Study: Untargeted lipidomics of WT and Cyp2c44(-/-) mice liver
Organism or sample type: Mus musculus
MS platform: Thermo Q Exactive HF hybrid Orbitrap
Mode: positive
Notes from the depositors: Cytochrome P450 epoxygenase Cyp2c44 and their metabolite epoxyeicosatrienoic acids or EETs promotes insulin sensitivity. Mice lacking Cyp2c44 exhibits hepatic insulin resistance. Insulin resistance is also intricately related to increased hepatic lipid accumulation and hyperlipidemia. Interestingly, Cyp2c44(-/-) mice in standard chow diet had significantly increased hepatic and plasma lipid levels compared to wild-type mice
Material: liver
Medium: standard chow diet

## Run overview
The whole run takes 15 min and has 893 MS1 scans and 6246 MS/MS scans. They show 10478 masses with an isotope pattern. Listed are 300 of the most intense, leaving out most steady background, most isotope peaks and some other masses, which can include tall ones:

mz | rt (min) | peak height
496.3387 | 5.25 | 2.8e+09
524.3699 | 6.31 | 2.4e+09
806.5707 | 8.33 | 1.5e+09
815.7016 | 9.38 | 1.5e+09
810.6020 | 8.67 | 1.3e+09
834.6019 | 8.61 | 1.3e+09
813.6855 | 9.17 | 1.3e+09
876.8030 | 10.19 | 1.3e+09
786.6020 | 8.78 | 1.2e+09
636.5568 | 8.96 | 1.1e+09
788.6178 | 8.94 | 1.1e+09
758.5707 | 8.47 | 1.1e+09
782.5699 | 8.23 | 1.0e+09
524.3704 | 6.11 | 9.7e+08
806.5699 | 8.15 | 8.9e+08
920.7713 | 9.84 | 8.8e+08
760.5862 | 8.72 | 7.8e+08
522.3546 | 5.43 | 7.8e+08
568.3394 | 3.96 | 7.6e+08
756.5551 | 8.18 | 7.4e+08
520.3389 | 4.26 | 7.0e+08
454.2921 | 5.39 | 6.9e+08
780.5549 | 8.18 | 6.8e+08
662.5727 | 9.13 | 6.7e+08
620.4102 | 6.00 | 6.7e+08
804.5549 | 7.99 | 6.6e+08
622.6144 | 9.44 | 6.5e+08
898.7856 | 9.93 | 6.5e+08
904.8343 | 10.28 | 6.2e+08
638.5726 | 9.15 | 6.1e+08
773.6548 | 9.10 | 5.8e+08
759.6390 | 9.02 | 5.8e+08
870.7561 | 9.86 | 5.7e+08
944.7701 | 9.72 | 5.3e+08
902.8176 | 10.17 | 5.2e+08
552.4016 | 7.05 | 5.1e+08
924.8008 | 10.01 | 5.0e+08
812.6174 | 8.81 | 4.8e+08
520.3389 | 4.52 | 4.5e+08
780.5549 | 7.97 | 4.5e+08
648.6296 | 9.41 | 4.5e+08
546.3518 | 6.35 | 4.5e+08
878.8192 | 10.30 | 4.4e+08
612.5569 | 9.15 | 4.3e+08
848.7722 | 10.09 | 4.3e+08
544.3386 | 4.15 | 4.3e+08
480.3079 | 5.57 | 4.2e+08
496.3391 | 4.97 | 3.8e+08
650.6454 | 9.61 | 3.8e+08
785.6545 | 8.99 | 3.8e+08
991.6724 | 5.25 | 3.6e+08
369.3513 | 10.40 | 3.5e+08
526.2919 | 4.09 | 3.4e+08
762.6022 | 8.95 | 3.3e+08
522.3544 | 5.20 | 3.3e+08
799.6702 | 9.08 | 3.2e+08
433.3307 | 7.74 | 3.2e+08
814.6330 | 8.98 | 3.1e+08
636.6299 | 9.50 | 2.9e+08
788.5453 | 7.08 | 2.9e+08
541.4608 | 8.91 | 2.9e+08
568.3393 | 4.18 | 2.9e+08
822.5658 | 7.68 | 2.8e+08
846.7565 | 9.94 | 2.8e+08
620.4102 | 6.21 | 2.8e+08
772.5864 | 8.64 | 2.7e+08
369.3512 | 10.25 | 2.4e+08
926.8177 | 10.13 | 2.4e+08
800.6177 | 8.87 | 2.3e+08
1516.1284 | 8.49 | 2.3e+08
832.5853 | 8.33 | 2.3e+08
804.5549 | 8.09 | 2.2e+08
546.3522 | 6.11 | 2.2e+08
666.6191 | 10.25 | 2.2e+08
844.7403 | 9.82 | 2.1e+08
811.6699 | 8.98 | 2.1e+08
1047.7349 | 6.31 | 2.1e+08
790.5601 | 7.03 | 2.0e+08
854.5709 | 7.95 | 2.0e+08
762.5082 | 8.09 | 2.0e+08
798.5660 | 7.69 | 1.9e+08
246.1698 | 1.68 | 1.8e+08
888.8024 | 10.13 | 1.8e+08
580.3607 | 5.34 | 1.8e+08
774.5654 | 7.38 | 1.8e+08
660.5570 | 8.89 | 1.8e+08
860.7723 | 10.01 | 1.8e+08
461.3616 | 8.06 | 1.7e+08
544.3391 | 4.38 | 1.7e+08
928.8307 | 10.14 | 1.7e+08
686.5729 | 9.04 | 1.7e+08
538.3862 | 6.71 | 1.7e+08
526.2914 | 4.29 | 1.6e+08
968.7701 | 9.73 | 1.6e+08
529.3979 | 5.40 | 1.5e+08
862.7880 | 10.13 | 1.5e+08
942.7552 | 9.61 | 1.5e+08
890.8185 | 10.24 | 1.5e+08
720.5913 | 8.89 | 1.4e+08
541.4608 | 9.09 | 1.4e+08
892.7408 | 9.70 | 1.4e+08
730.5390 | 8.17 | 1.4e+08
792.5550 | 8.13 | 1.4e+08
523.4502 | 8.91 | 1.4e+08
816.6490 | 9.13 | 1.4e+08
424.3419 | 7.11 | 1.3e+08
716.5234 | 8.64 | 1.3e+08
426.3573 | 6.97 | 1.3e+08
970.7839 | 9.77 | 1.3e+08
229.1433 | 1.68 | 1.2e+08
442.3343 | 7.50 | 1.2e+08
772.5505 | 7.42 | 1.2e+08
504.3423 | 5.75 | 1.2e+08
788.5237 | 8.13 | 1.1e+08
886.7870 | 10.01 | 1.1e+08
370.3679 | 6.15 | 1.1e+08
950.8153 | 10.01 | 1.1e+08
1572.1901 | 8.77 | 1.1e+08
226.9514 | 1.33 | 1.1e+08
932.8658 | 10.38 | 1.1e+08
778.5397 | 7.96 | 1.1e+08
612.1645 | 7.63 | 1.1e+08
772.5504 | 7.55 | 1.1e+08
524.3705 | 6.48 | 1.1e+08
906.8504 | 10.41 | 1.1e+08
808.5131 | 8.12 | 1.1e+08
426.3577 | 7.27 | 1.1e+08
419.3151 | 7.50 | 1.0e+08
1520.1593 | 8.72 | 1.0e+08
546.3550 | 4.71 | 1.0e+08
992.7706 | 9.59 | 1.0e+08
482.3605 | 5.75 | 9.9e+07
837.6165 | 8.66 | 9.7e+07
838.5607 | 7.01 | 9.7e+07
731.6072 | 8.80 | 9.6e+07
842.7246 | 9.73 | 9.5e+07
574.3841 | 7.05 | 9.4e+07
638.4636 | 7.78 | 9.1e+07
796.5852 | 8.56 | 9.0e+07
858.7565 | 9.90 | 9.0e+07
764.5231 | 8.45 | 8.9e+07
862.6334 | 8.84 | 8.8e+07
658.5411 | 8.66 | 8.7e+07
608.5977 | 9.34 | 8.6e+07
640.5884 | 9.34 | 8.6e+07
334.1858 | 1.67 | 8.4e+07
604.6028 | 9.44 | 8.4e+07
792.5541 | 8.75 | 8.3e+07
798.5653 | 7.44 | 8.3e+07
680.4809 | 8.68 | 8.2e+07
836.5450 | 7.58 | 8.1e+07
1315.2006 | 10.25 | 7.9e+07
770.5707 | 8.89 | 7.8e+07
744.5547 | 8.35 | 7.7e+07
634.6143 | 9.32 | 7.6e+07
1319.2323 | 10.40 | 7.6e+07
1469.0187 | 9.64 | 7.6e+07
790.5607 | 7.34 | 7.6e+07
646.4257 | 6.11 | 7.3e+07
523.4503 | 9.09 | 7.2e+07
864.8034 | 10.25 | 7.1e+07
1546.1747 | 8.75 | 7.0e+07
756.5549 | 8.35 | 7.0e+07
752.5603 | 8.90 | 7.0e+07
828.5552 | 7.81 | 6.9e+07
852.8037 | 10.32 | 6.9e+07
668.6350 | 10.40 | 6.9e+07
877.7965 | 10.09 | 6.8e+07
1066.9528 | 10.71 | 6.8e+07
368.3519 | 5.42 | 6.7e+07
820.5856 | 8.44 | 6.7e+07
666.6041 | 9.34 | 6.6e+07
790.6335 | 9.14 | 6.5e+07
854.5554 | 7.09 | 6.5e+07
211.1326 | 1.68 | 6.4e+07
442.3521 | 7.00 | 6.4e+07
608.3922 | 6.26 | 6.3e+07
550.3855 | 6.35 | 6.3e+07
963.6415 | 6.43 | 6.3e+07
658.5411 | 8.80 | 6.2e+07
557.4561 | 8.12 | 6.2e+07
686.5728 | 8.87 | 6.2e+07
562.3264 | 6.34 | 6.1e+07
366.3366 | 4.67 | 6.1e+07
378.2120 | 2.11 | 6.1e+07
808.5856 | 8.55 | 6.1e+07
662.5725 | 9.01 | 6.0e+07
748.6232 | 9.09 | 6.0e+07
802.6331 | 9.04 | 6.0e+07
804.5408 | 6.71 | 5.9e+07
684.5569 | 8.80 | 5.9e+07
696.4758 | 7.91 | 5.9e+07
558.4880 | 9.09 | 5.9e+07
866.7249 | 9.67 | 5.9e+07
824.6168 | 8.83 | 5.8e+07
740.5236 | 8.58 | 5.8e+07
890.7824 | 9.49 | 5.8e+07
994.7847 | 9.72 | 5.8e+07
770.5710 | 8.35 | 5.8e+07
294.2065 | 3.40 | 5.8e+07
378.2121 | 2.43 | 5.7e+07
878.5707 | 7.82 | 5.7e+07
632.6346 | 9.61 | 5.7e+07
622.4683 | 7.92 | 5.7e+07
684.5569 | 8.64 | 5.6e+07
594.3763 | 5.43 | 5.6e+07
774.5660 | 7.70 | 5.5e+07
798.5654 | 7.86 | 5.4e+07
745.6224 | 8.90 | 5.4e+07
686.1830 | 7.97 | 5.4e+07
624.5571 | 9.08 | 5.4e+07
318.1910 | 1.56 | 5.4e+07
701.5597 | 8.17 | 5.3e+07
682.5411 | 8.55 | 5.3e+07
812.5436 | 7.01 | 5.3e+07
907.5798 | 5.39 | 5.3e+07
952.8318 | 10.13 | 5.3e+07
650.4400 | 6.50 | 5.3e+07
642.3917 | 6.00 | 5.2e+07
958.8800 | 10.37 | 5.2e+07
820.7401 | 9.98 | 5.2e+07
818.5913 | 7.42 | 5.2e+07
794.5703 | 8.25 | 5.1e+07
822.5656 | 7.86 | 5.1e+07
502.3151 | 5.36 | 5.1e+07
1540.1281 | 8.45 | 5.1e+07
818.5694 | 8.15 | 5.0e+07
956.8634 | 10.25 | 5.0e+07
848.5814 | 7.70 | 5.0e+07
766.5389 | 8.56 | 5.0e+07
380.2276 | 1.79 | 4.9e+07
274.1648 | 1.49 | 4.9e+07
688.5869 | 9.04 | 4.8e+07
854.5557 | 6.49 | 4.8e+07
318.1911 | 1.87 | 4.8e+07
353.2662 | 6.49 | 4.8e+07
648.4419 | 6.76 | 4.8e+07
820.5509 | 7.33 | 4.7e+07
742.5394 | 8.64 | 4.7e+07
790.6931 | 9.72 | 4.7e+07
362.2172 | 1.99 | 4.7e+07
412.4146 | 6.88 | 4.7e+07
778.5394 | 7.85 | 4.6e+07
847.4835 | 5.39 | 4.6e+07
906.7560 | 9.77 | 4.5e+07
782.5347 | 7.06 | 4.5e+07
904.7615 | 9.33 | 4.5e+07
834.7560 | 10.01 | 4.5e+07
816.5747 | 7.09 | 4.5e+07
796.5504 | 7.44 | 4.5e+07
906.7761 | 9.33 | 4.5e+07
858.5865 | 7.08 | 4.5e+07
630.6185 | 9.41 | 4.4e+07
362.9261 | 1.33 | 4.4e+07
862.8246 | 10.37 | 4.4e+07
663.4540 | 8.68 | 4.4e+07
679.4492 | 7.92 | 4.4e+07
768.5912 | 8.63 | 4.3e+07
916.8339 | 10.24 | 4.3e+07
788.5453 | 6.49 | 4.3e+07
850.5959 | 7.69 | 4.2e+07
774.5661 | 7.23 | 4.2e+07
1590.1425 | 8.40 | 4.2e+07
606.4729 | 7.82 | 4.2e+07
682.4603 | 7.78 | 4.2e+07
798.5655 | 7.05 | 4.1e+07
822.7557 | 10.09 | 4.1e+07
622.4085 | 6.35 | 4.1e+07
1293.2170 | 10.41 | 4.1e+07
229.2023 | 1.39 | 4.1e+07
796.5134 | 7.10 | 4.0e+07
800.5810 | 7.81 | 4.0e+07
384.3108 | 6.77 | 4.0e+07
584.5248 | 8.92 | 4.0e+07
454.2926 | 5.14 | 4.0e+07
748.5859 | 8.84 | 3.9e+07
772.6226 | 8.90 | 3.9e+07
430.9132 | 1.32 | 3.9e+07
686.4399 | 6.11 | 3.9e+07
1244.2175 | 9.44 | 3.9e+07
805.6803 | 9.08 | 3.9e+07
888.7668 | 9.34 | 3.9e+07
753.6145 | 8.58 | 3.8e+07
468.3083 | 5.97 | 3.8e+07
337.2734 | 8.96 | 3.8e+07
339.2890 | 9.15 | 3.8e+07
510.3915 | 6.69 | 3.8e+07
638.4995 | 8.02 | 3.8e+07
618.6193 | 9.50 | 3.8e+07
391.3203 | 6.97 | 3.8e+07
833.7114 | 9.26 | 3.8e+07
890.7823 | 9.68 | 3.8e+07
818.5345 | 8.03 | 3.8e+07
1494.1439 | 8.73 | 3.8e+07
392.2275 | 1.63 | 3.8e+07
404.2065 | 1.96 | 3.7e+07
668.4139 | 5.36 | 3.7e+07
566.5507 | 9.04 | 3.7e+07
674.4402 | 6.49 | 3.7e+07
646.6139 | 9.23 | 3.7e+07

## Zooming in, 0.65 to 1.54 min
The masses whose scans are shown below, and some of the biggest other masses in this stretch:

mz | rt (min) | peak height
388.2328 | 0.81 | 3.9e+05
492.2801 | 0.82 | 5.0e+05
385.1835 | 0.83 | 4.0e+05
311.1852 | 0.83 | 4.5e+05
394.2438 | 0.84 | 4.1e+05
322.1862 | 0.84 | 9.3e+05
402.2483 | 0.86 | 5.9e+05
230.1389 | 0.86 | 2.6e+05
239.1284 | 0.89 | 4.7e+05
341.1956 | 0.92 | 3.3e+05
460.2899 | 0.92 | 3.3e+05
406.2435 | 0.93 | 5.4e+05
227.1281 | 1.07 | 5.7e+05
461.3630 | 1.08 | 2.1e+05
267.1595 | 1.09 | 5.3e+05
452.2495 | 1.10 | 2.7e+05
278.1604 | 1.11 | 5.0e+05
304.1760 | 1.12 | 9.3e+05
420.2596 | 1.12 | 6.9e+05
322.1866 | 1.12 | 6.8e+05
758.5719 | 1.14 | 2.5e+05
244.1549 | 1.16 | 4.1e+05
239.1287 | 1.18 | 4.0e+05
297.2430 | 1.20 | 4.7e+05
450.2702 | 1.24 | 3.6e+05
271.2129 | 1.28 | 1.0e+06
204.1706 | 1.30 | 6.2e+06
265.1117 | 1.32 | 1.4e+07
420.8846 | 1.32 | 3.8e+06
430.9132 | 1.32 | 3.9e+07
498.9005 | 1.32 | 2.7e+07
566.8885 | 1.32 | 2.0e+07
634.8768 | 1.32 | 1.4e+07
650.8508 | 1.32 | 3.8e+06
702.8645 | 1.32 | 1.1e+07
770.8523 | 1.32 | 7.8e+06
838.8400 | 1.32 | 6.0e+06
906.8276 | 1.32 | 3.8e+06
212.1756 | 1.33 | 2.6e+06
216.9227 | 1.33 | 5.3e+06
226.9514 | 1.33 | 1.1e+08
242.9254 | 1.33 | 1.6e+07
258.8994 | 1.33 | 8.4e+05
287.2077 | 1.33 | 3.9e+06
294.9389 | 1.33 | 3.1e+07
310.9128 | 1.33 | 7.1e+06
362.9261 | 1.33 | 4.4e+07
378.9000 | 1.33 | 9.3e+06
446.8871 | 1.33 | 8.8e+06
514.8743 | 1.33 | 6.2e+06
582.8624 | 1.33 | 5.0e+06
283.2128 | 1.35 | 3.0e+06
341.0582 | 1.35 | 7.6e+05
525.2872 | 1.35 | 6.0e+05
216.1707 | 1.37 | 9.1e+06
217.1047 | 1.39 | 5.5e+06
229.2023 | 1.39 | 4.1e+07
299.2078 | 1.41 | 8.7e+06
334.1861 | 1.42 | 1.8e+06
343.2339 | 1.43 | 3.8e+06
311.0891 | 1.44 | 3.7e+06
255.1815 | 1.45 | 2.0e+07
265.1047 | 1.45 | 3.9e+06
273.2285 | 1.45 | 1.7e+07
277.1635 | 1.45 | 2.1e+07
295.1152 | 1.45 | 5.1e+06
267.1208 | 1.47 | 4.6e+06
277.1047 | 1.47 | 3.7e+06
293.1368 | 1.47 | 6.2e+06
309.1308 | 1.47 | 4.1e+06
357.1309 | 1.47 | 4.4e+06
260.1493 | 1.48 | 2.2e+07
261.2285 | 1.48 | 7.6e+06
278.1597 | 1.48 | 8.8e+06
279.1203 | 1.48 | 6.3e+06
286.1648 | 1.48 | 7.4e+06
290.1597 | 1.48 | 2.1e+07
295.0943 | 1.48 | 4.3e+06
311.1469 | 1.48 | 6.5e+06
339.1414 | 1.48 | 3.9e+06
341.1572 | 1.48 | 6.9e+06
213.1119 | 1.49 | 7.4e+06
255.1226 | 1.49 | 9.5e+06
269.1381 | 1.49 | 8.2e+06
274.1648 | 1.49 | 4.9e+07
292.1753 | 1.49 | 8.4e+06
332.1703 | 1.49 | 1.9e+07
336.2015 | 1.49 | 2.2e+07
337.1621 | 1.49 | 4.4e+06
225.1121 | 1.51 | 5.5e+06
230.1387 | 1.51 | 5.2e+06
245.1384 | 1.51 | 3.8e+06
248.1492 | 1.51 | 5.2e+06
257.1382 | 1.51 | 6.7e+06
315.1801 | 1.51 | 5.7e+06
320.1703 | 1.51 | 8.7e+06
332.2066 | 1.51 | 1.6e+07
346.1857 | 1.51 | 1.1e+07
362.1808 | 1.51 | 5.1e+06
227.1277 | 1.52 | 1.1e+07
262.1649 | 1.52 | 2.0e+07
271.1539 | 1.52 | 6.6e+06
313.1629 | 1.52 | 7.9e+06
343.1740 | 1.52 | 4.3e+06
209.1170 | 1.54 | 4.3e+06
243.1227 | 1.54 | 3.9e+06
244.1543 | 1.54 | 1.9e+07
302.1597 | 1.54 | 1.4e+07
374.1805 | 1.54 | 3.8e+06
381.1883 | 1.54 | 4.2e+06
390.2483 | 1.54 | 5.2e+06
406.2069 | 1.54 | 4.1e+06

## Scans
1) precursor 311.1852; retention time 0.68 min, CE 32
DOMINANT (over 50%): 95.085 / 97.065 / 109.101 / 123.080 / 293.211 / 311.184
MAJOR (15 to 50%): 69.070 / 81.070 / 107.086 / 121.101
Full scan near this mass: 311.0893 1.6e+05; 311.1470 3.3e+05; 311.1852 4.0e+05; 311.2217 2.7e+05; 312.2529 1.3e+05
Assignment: Best ion formula, uncertain: C15H28NaO5+. The spectrum may be mixed.
Peaks: 311.184 = C15H28NaO5+ precursor; 109.101 = C8H13+; 107.086 = C8H11+; 97.065 = C6H9O+; 95.085 = C7H11+; 81.070 = C6H9+; 69.070 = C5H9+

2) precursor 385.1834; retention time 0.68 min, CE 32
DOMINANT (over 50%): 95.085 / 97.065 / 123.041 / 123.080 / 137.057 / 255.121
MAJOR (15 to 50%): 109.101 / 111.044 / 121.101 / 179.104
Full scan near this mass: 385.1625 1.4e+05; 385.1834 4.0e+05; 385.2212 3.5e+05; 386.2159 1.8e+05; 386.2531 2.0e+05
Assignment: Tentative formulas, best first: C17H30NaO8+, score 0.21. Low-mass fragments fit 109.101 C8H13+, 95.085 C7H11+. The spectrum may be mixed.

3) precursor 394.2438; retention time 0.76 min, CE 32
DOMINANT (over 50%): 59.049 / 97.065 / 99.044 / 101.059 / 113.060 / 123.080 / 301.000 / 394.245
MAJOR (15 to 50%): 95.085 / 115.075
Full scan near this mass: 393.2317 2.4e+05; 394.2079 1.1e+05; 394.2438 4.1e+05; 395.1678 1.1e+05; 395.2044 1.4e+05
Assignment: Ion C18H36NO8+, likely [M+NH4]+ of C18H32O8; structure open.
Peaks: 394.245 = C18H36NO8+ precursor; 115.075 = C6H11O2+; 113.060 = C6H9O2+; 101.059 = C5H9O2+; 99.044 = C5H7O2+; 97.065 = C6H9O+; 95.085 = C7H11+; 59.049 = C3H7O+

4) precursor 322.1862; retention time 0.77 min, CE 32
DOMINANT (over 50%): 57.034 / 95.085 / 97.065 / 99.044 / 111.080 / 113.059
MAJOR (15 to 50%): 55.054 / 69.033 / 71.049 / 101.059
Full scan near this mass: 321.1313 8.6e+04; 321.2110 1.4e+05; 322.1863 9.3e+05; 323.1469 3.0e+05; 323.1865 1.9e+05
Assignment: Ion C14H28NO7+, likely [M+NH4]+ of C14H24O7; structure open.
Peaks: 113.059 = C6H9O2+; 111.080 = C7H11O+; 101.059 = C5H9O2+; 99.044 = C5H7O2+; 97.065 = C6H9O+; 95.085 = C7H11+; 71.049 = C4H7O+; 69.033 = C4H5O+; 57.034 = C3H5O+; 55.054 = C4H7+

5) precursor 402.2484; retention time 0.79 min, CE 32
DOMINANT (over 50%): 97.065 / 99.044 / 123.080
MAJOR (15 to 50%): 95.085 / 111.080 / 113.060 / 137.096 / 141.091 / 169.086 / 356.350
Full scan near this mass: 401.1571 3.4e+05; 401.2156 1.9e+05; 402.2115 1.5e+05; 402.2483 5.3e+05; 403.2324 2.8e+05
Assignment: Best ion formula, uncertain: C20H36NO7+.
Peaks: 169.086 = C9H13O3+; 141.091 = C8H13O2+; 137.096 = C9H13O+; 113.060 = C6H9O2+; 111.080 = C7H11O+; 99.044 = C5H7O2+; 97.065 = C6H9O+; 95.085 = C7H11+

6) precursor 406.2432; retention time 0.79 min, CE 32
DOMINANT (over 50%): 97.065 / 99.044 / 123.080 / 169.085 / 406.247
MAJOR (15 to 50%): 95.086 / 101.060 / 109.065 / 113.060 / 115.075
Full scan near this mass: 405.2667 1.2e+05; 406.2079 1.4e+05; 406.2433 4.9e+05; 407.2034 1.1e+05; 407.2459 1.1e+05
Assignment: Tentative formulas, best first: C19H36NO8+, score 0.60. If C19H36NO8+: assigned ions: 169.085 C9H13O3+, 115.075 C6H11O2+, 113.060 C6H9O2+, 109.065 C7H9O+, 101.060 C5H9O2+, 99.044 C5H7O2+, 97.065 C6H9O+, 95.086 C7H11+.

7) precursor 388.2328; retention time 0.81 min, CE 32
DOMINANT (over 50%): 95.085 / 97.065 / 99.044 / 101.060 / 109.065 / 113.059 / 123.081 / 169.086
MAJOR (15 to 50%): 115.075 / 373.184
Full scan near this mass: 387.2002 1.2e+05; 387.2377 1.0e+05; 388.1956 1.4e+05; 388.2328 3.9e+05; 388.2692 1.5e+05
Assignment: Best ion formula, uncertain: C19H34NO7+. Another ion of the same compound would help confirm this. The spectrum may be mixed.
Peaks: 169.086 = C9H13O3+; 115.075 = C6H11O2+; 113.059 = C6H9O2+; 109.065 = C7H9O+; 101.060 = C5H9O2+; 99.044 = C5H7O2+; 97.065 = C6H9O+; 95.085 = C7H11+

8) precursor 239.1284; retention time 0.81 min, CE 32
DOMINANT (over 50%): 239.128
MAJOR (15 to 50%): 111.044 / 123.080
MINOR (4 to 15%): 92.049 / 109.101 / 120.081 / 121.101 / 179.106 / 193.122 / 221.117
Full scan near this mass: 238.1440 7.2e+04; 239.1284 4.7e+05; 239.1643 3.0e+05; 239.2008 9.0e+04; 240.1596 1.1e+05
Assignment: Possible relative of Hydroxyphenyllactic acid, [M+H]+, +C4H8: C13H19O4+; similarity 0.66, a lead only. Tentative formulas, best first: C13H19O4+, score 0.93. The first would be C13H18O4 as [M+H]+. If C13H19O4+: fragment formulas: 221.117 C13H17O3+, 193.122 C12H17O2+, 179.106 C11H15O2+, 111.044 C6H7O2+, 109.101 C8H13+. Mass differences fit CH2O2 to 193.122, C2H4O2 to 179.106. The spectrum may be mixed.

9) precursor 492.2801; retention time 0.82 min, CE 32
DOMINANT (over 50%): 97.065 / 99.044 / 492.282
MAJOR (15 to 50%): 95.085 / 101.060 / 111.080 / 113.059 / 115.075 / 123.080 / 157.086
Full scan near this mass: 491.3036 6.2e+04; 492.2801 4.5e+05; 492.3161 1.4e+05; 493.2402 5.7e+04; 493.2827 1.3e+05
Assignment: Ion formula C23H42NO10+; adduct and structure open. A better scan would help confirm this.
Peaks: 492.282 = C23H42NO10+ precursor; 157.086 = C8H13O3+; 115.075 = C6H11O2+; 113.059 = C6H9O2+; 111.080 = C7H11O+; 101.060 = C5H9O2+; 99.044 = C5H7O2+; 97.065 = C6H9O+; 95.085 = C7H11+

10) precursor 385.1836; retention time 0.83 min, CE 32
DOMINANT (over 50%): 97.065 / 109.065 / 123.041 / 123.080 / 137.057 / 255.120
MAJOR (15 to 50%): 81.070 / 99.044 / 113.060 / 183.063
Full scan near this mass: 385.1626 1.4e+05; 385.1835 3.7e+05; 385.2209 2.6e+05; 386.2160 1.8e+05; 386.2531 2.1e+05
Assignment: Tentative formulas, best first: C17H30NaO8+, score 0.16. Low-mass fragments fit 81.070 C6H9+. The spectrum may be mixed.

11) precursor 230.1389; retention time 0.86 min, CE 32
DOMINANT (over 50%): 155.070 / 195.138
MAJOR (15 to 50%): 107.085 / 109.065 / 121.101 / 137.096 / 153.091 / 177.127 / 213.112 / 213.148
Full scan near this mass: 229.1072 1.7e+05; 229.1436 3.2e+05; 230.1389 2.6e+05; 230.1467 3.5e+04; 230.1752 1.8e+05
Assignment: Ion C11H20NO4+, likely [M+NH4]+ of C11H16O4; structure open. The spectrum may be mixed.
Peaks: 213.112 = C11H17O4+; 155.070 = C8H11O3+; 153.091 = C9H13O2+; 137.096 = C9H13O+; 109.065 = C7H9O+; 107.085 = C8H11+

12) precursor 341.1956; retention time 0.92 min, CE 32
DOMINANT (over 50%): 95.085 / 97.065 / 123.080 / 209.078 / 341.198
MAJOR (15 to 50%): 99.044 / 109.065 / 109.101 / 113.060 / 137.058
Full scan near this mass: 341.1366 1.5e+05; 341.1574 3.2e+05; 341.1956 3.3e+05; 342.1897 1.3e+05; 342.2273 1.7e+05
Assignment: Best ion formula, uncertain: C18H29O6+. A better scan would help confirm this. The spectrum may be mixed.
Peaks: 341.198 = C18H29O6+ precursor; 113.060 = C6H9O2+; 109.101 = C8H13+; 109.065 = C7H9O+; 99.044 = C5H7O2+; 97.065 = C6H9O+; 95.085 = C7H11+

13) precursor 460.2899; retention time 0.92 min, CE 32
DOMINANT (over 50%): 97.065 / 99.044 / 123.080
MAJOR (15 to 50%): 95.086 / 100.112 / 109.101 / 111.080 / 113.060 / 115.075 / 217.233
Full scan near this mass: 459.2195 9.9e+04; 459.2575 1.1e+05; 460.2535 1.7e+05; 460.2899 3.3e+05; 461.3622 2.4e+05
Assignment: Best ion formula, uncertain: C23H42NO8+.
Peaks: 115.075 = C6H11O2+; 113.060 = C6H9O2+; 111.080 = C7H11O+; 109.101 = C8H13+; 99.044 = C5H7O2+; 97.065 = C6H9O+; 95.086 = C7H11+

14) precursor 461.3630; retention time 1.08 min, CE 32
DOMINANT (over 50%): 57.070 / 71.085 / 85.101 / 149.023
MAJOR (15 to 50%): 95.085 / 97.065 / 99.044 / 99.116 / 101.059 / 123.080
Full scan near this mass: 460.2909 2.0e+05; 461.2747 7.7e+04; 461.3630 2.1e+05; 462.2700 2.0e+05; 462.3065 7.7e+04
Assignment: [M+H]+ of C29H48O4; a weak lead is CC(C)CCCCCCCCOC(=O)c1ccccc1C(=O)OCCCCCCCC(C)C or something close to it.
Structure candidates for C29H48O4 [M+H]+, most likely first: CC(C)CCCCCCCCOC(=O)c1ccccc1C(=O)OCCCCCCCC(C)C: 0.08; 1-O-decyl 2-O-undecyl benzene-1,2-dicarboxylate, CCCCCCCCCCCOC(=O)c1ccccc1C(=O)OCCCCCCCCCC: 0.08; CC(C)CCCCCCCCCCOC(=O)c1ccccc1C(=O)OCCCCCC(C)C: 0.05; 1-O-decyl 2-O-(9-methyldecyl) benzene-1,2-dicarboxylate, CCCCCCCCCCOC(=O)c1ccccc1C(=O)OCCCCCCCCC(C)C: 0.04; 2-O-(8-methylnonyl) 1-O-undecyl benzene-1,2-dicarboxylate, CCCCCCCCCCCOC(=O)c1ccccc1C(=O)OCCCCCCCC(C)C: 0.03; something else: 0.72
Peaks: 149.023 = C8H5O3+; 101.059 = C5H9O2+; 99.116 = C7H15+; 99.044 = C5H7O2+; 97.065 = C6H9O+; 95.085 = C7H11+; 85.101 = C6H13+; 71.085 = C5H11+; 57.070 = C4H9+

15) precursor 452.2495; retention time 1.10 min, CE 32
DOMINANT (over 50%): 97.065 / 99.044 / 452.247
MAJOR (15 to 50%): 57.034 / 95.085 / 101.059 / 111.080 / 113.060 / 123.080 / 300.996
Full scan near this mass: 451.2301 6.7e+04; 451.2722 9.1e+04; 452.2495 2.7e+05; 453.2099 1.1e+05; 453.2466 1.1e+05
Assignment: Tentative formulas, best first: C20H38NO10+, score 0.42. Low-mass fragments fit 95.085 C7H11+, 57.034 C3H5O+.

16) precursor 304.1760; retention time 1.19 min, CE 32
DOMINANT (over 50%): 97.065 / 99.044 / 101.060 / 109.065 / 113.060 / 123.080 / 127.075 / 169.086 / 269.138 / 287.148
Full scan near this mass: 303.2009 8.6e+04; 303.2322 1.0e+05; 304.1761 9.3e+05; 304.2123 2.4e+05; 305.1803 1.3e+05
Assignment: Ion C14H26NO6+, likely [M+NH4]+ of C14H22O6; structure open.
Peaks: 287.148 = C14H23O6+; 269.138 = C14H21O5+; 169.086 = C9H13O3+; 127.075 = C7H11O2+; 113.060 = C6H9O2+; 109.065 = C7H9O+; 101.060 = C5H9O2+; 99.044 = C5H7O2+; 97.065 = C6H9O+

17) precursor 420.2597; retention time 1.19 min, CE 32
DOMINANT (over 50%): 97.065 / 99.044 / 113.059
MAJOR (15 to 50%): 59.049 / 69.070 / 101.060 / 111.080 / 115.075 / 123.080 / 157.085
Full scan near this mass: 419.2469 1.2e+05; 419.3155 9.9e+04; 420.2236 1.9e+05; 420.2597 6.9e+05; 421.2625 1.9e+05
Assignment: Ion C20H38NO8+, likely [M+NH4]+ of C20H34O8; structure open.
Peaks: 157.085 = C8H13O3+; 115.075 = C6H11O2+; 113.059 = C6H9O2+; 111.080 = C7H11O+; 101.060 = C5H9O2+; 99.044 = C5H7O2+; 97.065 = C6H9O+; 69.070 = C5H9+; 59.049 = C3H7O+

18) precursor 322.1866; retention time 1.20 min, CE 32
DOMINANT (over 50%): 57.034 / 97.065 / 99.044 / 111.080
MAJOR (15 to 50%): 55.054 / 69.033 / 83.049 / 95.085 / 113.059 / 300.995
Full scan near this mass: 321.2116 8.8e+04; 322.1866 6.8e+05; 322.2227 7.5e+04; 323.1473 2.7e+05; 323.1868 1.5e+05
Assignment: Ion C14H28NO7+, likely [M+NH4]+ of C14H24O7; structure open.
Peaks: 113.059 = C6H9O2+; 111.080 = C7H11O+; 99.044 = C5H7O2+; 97.065 = C6H9O+; 95.085 = C7H11+; 83.049 = C5H7O+; 69.033 = C4H5O+; 57.034 = C3H5O+; 55.054 = C4H7+

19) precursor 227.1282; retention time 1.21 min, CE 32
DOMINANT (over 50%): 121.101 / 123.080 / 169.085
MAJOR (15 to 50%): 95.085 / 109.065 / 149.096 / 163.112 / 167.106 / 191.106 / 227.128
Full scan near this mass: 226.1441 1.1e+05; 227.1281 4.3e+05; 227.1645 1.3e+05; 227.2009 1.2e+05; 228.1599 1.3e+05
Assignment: Ion formula C12H19O4+; adduct and structure open.
Peaks: 227.128 = C12H19O4+ precursor; 191.106 = C12H15O2+; 169.085 = C9H13O3+; 167.106 = C10H15O2+; 163.112 = C11H15O+; 149.096 = C10H13O+; 109.065 = C7H9O+; 95.085 = C7H11+

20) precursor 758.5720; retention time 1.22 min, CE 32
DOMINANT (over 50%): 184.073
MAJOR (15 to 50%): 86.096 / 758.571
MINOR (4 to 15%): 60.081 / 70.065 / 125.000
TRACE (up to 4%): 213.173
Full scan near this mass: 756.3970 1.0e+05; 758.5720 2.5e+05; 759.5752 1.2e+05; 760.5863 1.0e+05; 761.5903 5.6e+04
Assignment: Lipid: PC 34:2 (C42H80NO8P, [M+H]+).
Peaks: 758.571 = C42H81NO8P+ precursor; 184.073 = C5H15NO4P+; 125.000 = C2H6O4P+; 86.096 = C5H12N+; 70.065 = C4H8N+; 60.081 = C3H10N+

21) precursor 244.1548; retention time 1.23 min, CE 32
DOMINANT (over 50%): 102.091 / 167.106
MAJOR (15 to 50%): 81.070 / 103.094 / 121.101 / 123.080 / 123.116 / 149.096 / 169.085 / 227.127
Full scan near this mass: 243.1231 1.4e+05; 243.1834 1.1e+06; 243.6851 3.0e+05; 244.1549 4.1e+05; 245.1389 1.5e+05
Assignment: Ion formula C12H22NO4+; adduct and structure open.
Peaks: 227.127 = C12H19O4+; 169.085 = C9H13O3+; 167.106 = C10H15O2+; 149.096 = C10H13O+; 81.070 = C6H9+

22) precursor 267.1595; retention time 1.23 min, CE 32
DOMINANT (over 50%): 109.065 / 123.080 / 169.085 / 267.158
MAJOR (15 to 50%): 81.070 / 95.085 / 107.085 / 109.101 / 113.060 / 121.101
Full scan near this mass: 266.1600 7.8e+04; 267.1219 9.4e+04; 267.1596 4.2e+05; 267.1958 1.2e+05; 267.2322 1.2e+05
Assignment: Low-mass fragments fit 109.101 C8H13+, 107.085 C8H11+, 95.085 C7H11+, 81.070 C6H9+. The spectrum may be mixed.

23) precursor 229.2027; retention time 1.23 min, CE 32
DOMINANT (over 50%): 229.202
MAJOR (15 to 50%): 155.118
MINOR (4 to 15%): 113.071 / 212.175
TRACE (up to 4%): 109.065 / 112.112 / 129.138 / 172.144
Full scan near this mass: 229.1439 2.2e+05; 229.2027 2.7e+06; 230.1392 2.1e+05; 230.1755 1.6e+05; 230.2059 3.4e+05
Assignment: Ion C11H25N4O+, likely [M+H]+ of C11H24N4O; structure open.
Structure candidates for C11H24N4O [M+H]+, most likely first: NCCCNCCCCN1CCCNC1=O (in silico): 0.15; N-(3-aminopropyl)-N'-(3-isocyanatopropyl)butane-1,4-diamine, NCCCNCCCCNCCCN=C=O: 0.03; something else: 0.82
Peaks: 229.202 = C11H25N4O+ precursor; 212.175 = C11H22N3O+; 155.118 = C8H15N2O+; 113.071 = C5H9N2O+; 112.112 = C7H14N+

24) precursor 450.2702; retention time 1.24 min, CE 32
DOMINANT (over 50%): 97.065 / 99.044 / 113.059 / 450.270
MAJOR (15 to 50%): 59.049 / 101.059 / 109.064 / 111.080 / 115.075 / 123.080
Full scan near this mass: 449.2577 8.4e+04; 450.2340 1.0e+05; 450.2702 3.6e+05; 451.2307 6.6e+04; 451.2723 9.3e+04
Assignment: Ion C21H40NO9+, likely [M+NH4]+ of C21H36O9; structure open.
Peaks: 450.270 = C21H40NO9+ precursor; 115.075 = C6H11O2+; 113.059 = C6H9O2+; 111.080 = C7H11O+; 109.064 = C7H9O+; 101.059 = C5H9O2+; 99.044 = C5H7O2+; 97.065 = C6H9O+; 59.049 = C3H7O+

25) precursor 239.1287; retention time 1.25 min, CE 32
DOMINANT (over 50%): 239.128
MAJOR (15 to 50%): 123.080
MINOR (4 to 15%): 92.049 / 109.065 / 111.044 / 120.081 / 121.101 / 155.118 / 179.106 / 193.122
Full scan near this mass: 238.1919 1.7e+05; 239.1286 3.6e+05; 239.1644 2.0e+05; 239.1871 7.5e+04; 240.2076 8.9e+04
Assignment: Mass differences fit CH2O2 to 193.122, C2H4O2 to 179.106. Low-mass fragments fit 92.049 C6H6N+. The spectrum may be mixed.

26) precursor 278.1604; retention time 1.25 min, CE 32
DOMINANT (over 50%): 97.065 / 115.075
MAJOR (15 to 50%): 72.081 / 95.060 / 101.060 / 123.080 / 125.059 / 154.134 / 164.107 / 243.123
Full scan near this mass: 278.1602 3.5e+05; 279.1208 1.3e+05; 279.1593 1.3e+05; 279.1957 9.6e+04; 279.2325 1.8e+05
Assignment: Best ion formula, uncertain: C12H24NO6+. Another ion of the same compound would help confirm this.
Peaks: 243.123 = C12H19O5+; 164.107 = C10H14NO+; 125.059 = C7H9O2+; 115.075 = C6H11O2+; 101.060 = C5H9O2+; 97.065 = C6H9O+; 72.081 = C4H10N+

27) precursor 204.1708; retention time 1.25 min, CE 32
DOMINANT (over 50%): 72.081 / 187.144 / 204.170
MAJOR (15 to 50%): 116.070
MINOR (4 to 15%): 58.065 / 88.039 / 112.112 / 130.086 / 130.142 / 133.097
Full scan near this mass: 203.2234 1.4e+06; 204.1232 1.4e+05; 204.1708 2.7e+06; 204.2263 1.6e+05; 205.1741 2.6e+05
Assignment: Level 3: related to the [M+H]+ ion of 3-hydroxypropionyl spermidine, NCCCNCCCCNC(=O)CCO, with -CH2 (-14.0157 Da). Ion C9H22N3O2+, neutral C9H21N3O2. Reads as one CH2 fewer (demethylated form or lower homolog).
Peaks: 204.170 = C9H22N3O2+ precursor; 187.144 = C9H19N2O2+; 133.097 = C5H13N2O2+; 130.086 = C6H12NO2+; 116.070 = C5H10NO2+; 112.112 = C7H14N+; 88.039 = C3H6NO2+; 72.081 = C4H10N+; 58.065 = C3H8N+

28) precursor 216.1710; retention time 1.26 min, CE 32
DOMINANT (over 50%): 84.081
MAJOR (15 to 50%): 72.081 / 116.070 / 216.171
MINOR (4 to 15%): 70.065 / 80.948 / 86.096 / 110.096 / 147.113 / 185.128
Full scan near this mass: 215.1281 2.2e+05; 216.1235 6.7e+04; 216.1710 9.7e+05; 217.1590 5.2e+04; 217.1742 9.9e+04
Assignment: Ion C10H22N3O2+, likely [M+H]+ of C10H21N3O2; structure open.
Peaks: 216.171 = C10H22N3O2+ precursor; 185.128 = C9H17N2O2+; 147.113 = C6H15N2O2+; 116.070 = C5H10NO2+; 110.096 = C7H12N+; 86.096 = C5H12N+; 84.081 = C5H10N+; 72.081 = C4H10N+; 70.065 = C4H8N+

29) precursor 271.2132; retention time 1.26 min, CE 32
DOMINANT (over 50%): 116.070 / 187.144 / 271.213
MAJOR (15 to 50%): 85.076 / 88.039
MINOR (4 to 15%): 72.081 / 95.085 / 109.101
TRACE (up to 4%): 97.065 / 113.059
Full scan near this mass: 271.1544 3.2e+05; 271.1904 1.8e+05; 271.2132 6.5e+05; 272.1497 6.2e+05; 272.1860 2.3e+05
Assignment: Tentative formulas, best first: C13H27N4O2+, score 0.41. Low-mass fragments fit 116.070 C5H10NO2+, 109.101 C8H13+, 95.085 C7H11+, 88.039 C3H6NO2+, 85.076 C4H9N2+, 72.081 C4H10N+. The spectrum may be mixed.

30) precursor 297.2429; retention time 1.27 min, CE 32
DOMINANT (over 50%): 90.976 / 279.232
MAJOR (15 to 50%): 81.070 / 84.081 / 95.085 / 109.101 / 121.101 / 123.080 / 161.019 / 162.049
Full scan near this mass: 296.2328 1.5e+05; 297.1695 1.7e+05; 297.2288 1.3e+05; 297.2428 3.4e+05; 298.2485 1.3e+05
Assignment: Mass differences fit H2O to 279.232. Low-mass fragments fit 109.101 C8H13+, 95.085 C7H11+, 84.081 C5H10N+, 81.070 C6H9+. The spectrum may be mixed.

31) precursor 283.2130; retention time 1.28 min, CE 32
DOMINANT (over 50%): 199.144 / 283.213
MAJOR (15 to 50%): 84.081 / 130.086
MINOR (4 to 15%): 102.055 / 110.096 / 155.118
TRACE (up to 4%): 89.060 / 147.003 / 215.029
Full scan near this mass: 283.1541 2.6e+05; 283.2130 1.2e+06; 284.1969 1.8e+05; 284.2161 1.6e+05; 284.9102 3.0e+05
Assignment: Tentative formulas, best first: C14H27N4O2+, score 0.38. Low-mass fragments fit 110.096 C7H12N+, 102.055 C4H8NO2+, 84.081 C5H10N+.

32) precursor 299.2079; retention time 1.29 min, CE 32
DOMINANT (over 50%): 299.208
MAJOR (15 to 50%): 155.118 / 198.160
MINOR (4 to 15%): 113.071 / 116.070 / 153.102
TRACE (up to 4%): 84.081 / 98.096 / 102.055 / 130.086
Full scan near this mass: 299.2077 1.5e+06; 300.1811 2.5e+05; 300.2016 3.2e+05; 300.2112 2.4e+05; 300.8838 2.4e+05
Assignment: Tentative formulas, best first: C14H27N4O3+, score 0.48. Low-mass fragments fit 116.070 C5H10NO2+, 113.071 C5H9N2O+, 98.096 C6H12N+, 84.081 C5H10N+.

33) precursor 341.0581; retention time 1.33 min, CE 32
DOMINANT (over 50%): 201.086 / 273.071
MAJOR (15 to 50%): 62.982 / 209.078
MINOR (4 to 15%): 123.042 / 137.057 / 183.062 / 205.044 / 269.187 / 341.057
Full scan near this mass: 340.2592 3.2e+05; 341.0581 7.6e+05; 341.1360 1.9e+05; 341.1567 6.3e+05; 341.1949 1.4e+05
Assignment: Unknown. The spectrum may be mixed.

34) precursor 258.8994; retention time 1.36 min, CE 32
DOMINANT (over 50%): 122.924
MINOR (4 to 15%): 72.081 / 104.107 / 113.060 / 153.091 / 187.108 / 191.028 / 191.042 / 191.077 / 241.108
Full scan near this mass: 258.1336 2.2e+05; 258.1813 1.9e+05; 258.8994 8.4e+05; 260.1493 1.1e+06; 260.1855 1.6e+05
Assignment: Likely salt cluster ion: C3H3O6Na2K2+.

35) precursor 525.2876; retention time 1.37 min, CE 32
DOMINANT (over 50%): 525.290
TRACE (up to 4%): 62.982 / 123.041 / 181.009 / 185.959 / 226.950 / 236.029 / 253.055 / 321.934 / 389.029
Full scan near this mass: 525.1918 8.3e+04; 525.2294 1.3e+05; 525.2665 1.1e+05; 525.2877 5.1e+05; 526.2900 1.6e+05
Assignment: Unassigned.

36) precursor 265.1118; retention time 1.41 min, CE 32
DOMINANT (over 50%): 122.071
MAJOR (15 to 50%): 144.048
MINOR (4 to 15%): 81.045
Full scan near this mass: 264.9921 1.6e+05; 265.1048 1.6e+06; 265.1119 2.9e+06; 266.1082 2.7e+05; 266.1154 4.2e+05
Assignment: Ion formula C12H17N4OS+; adduct and structure open.
Peaks: 144.048 = C6H10NOS+; 122.071 = C6H8N3+; 81.045 = C4H5N2+

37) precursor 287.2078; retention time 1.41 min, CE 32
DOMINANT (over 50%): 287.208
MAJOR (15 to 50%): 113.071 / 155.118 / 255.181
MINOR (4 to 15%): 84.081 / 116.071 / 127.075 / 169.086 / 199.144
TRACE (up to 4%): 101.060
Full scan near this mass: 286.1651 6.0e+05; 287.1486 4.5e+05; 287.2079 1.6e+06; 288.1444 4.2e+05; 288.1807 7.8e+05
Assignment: Best ion formula, uncertain: C13H27N4O3+. A better scan would help confirm this.
Peaks: 287.208 = C13H27N4O3+ precursor; 255.181 = C12H23N4O2+; 199.144 = C10H19N2O2+; 169.086 = C9H13O3+; 155.118 = C8H15N2O+; 127.075 = C7H11O2+; 116.071 = C5H10NO2+; 113.071 = C5H9N2O+; 101.060 = C5H9O2+; 84.081 = C5H10N+

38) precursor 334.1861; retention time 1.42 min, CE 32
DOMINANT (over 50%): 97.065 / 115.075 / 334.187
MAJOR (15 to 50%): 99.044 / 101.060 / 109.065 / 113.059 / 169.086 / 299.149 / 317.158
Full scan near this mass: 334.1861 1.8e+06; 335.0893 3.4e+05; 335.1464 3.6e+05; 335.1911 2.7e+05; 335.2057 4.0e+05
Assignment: Ion formula C15H28NO7+; adduct and structure open.
Peaks: 334.187 = C15H28NO7+ precursor; 317.158 = C15H25O7+; 299.149 = C15H23O6+; 169.086 = C9H13O3+; 115.075 = C6H11O2+; 113.059 = C6H9O2+; 109.065 = C7H9O+; 101.060 = C5H9O2+; 99.044 = C5H7O2+; 97.065 = C6H9O+

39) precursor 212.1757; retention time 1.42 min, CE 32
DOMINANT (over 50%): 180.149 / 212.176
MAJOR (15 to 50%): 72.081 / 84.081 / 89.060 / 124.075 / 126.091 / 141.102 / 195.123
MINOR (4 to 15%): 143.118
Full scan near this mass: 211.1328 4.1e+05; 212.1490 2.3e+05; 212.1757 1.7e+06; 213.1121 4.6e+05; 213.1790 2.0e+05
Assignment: Comes out with scan 23, and together they fit one molecule, C11H24N4O, as [M+H]+ there and [M+H-NH3]+ here. That would make the ion C11H22N3O+.
Peaks: 212.176 = C11H22N3O+ precursor; 180.149 = C10H18N3+; 143.118 = C7H15N2O+; 141.102 = C7H13N2O+; 126.091 = C7H12NO+; 124.075 = C7H10NO+; 84.081 = C5H10N+; 72.081 = C4H10N+

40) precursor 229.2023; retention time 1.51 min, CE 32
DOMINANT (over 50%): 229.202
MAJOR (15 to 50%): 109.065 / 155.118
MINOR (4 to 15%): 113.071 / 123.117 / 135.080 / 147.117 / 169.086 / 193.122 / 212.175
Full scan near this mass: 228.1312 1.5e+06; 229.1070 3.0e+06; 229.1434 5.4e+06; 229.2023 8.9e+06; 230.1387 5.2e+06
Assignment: Ion C11H25N4O+, likely [M+H]+ of C11H24N4O; structure open. The spectrum may be mixed.
Structure candidates for C11H24N4O [M+H]+, most likely first: NCCCNCCCCN1CCCNC1=O (in silico): 0.10; something else: 0.90
Peaks: 229.202 = C11H25N4O+ precursor; 212.175 = C11H22N3O+; 155.118 = C8H15N2O+; 113.071 = C5H9N2O+; 109.065 = C7H9O+

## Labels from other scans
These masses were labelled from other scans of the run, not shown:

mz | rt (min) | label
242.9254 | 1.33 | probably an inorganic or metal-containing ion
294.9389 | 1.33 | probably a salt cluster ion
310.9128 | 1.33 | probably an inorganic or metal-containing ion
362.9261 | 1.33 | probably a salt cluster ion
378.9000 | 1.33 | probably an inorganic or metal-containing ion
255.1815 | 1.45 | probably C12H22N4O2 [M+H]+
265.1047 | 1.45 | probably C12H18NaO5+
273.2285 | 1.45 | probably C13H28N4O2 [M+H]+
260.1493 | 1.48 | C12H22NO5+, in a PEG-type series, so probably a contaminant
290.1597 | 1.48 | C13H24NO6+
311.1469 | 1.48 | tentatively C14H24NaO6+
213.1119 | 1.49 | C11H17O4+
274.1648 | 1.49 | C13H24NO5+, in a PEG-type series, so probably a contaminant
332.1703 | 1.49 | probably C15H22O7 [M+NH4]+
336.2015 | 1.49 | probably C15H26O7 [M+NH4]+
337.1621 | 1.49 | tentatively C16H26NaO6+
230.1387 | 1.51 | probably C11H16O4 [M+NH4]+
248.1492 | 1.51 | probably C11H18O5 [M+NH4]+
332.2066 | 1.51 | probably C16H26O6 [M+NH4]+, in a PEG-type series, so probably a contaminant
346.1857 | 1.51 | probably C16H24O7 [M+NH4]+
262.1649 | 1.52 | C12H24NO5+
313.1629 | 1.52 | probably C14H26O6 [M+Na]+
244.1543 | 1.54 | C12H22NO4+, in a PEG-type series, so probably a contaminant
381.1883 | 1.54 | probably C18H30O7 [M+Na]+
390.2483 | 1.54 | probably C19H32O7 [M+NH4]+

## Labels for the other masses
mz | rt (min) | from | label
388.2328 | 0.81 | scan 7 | tentatively C19H34NO7+ (the spectrum may be mixed)
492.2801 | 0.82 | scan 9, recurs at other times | probably C23H42NO10+ (perhaps background, or a peak's tail)
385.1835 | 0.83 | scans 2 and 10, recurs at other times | no label (perhaps background, or a peak's tail)
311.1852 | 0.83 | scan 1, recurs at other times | tentatively C15H28NaO5+ (the spectrum may be mixed) (perhaps background, or a peak's tail)
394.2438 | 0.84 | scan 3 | probably C18H32O8 [M+NH4]+
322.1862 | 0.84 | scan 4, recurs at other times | probably C14H24O7 [M+NH4]+ (perhaps background, or a peak's tail)
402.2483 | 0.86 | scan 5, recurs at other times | tentatively C20H36NO7+ (perhaps background, or a peak's tail)
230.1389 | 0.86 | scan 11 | probably C11H16O4 [M+NH4]+ (the spectrum may be mixed)
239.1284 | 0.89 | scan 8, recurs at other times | no label (perhaps background, or a peak's tail)
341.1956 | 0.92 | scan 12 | tentatively C18H29O6+ (the spectrum may be mixed)
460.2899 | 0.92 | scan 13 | tentatively C23H42NO8+
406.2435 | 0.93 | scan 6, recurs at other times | no label (perhaps background, or a peak's tail)
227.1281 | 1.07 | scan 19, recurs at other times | C12H19O4+ (perhaps background, or a peak's tail)
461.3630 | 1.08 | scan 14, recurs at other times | tentatively CC(C)CCCCCCCCOC(=O)c1ccccc1C(=O)OCCCCCCCC(C)C or an isomer, C29H48O4 [M+H]+, usually a lab contaminant (perhaps background, or a peak's tail)
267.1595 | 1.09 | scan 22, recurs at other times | no label (perhaps background, or a peak's tail)
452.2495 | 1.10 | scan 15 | no label
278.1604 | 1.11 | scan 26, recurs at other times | tentatively C12H24NO6+ (perhaps background, or a peak's tail)
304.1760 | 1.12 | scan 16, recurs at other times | probably C14H22O6 [M+NH4]+ (perhaps background, or a peak's tail)
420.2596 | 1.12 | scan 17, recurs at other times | probably C20H34O8 [M+NH4]+ (perhaps background, or a peak's tail)
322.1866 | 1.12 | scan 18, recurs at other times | probably C14H24O7 [M+NH4]+ (perhaps background, or a peak's tail)
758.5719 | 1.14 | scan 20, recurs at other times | PC 34:2, C42H80NO8P [M+H]+ (perhaps background, or a peak's tail)
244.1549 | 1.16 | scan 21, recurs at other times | C12H22NO4+ (perhaps background, or a peak's tail)
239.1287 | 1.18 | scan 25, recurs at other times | no label (perhaps background, or a peak's tail)
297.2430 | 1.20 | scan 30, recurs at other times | no label (perhaps background, or a peak's tail)
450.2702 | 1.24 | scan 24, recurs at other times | probably C21H36O9 [M+NH4]+ (perhaps background, or a peak's tail)
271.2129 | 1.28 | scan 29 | no label
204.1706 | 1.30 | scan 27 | probably C9H21N3O2 [M+H]+
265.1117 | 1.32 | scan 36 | C12H17N4OS+
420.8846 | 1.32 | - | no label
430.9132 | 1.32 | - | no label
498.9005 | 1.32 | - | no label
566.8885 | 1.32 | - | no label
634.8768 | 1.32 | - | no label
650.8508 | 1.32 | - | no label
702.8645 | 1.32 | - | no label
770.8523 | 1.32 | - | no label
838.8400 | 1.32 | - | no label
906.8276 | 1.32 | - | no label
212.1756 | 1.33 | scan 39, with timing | probably [M+H-NH3]+ of the molecule that gives 229.2023 (C11H24N4O)
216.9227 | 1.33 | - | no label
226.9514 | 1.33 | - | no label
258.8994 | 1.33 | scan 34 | probably a salt cluster ion
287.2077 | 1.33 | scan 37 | tentatively C13H27N4O3+
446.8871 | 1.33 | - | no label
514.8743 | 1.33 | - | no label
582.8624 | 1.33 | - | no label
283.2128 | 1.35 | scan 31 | no label
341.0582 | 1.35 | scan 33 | no label
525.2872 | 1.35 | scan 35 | no label
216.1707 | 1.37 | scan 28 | probably C10H21N3O2 [M+H]+
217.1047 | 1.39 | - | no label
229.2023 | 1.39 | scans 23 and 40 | probably C11H24N4O [M+H]+
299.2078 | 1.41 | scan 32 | no label
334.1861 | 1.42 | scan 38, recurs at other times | C15H28NO7+ (perhaps background, or a peak's tail)
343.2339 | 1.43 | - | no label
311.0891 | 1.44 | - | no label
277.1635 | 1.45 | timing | probably [M+Na]+ of the molecule that gives 255.1815 (C12H22N4O2)
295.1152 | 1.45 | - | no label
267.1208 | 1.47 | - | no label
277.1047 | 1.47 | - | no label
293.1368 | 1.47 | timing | probably [M+K]+ of the molecule that gives 255.1815 (C12H22N4O2)
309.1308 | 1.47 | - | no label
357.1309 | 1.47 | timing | probably [M+K]+ of the molecule that gives 336.2015 (C15H26O7)
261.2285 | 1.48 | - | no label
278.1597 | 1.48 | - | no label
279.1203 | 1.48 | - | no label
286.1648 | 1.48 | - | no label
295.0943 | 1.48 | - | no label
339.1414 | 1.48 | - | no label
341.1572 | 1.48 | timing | probably [M+Na]+ of the molecule that gives 336.2015 (C15H26O7)
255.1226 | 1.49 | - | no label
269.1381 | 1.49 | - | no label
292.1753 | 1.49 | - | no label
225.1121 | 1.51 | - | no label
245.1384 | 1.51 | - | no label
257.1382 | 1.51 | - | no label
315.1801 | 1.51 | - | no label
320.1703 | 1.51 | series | probably an ethoxylated polymer, in a series 44.026 Da apart in neutral mass
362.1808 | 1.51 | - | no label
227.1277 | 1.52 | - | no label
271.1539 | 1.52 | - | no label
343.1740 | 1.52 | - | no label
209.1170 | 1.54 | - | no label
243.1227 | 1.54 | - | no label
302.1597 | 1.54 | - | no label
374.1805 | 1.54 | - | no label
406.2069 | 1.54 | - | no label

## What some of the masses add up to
- At 1.39 min, 2 masses probably come from one molecule, C11H24N4O: 229.2023 [M+H]+ and 212.1756 [M+H-NH3]+.
- At 1.45 min, 3 masses probably come from one molecule, C12H22N4O2: 255.1815 [M+H]+, 277.1635 [M+Na]+ and 293.1368 [M+K]+.
- At 1.49 min, 3 masses probably come from one molecule, C15H26O7: 336.2015 [M+NH4]+, 341.1572 [M+Na]+ and 357.1309 [M+K]+.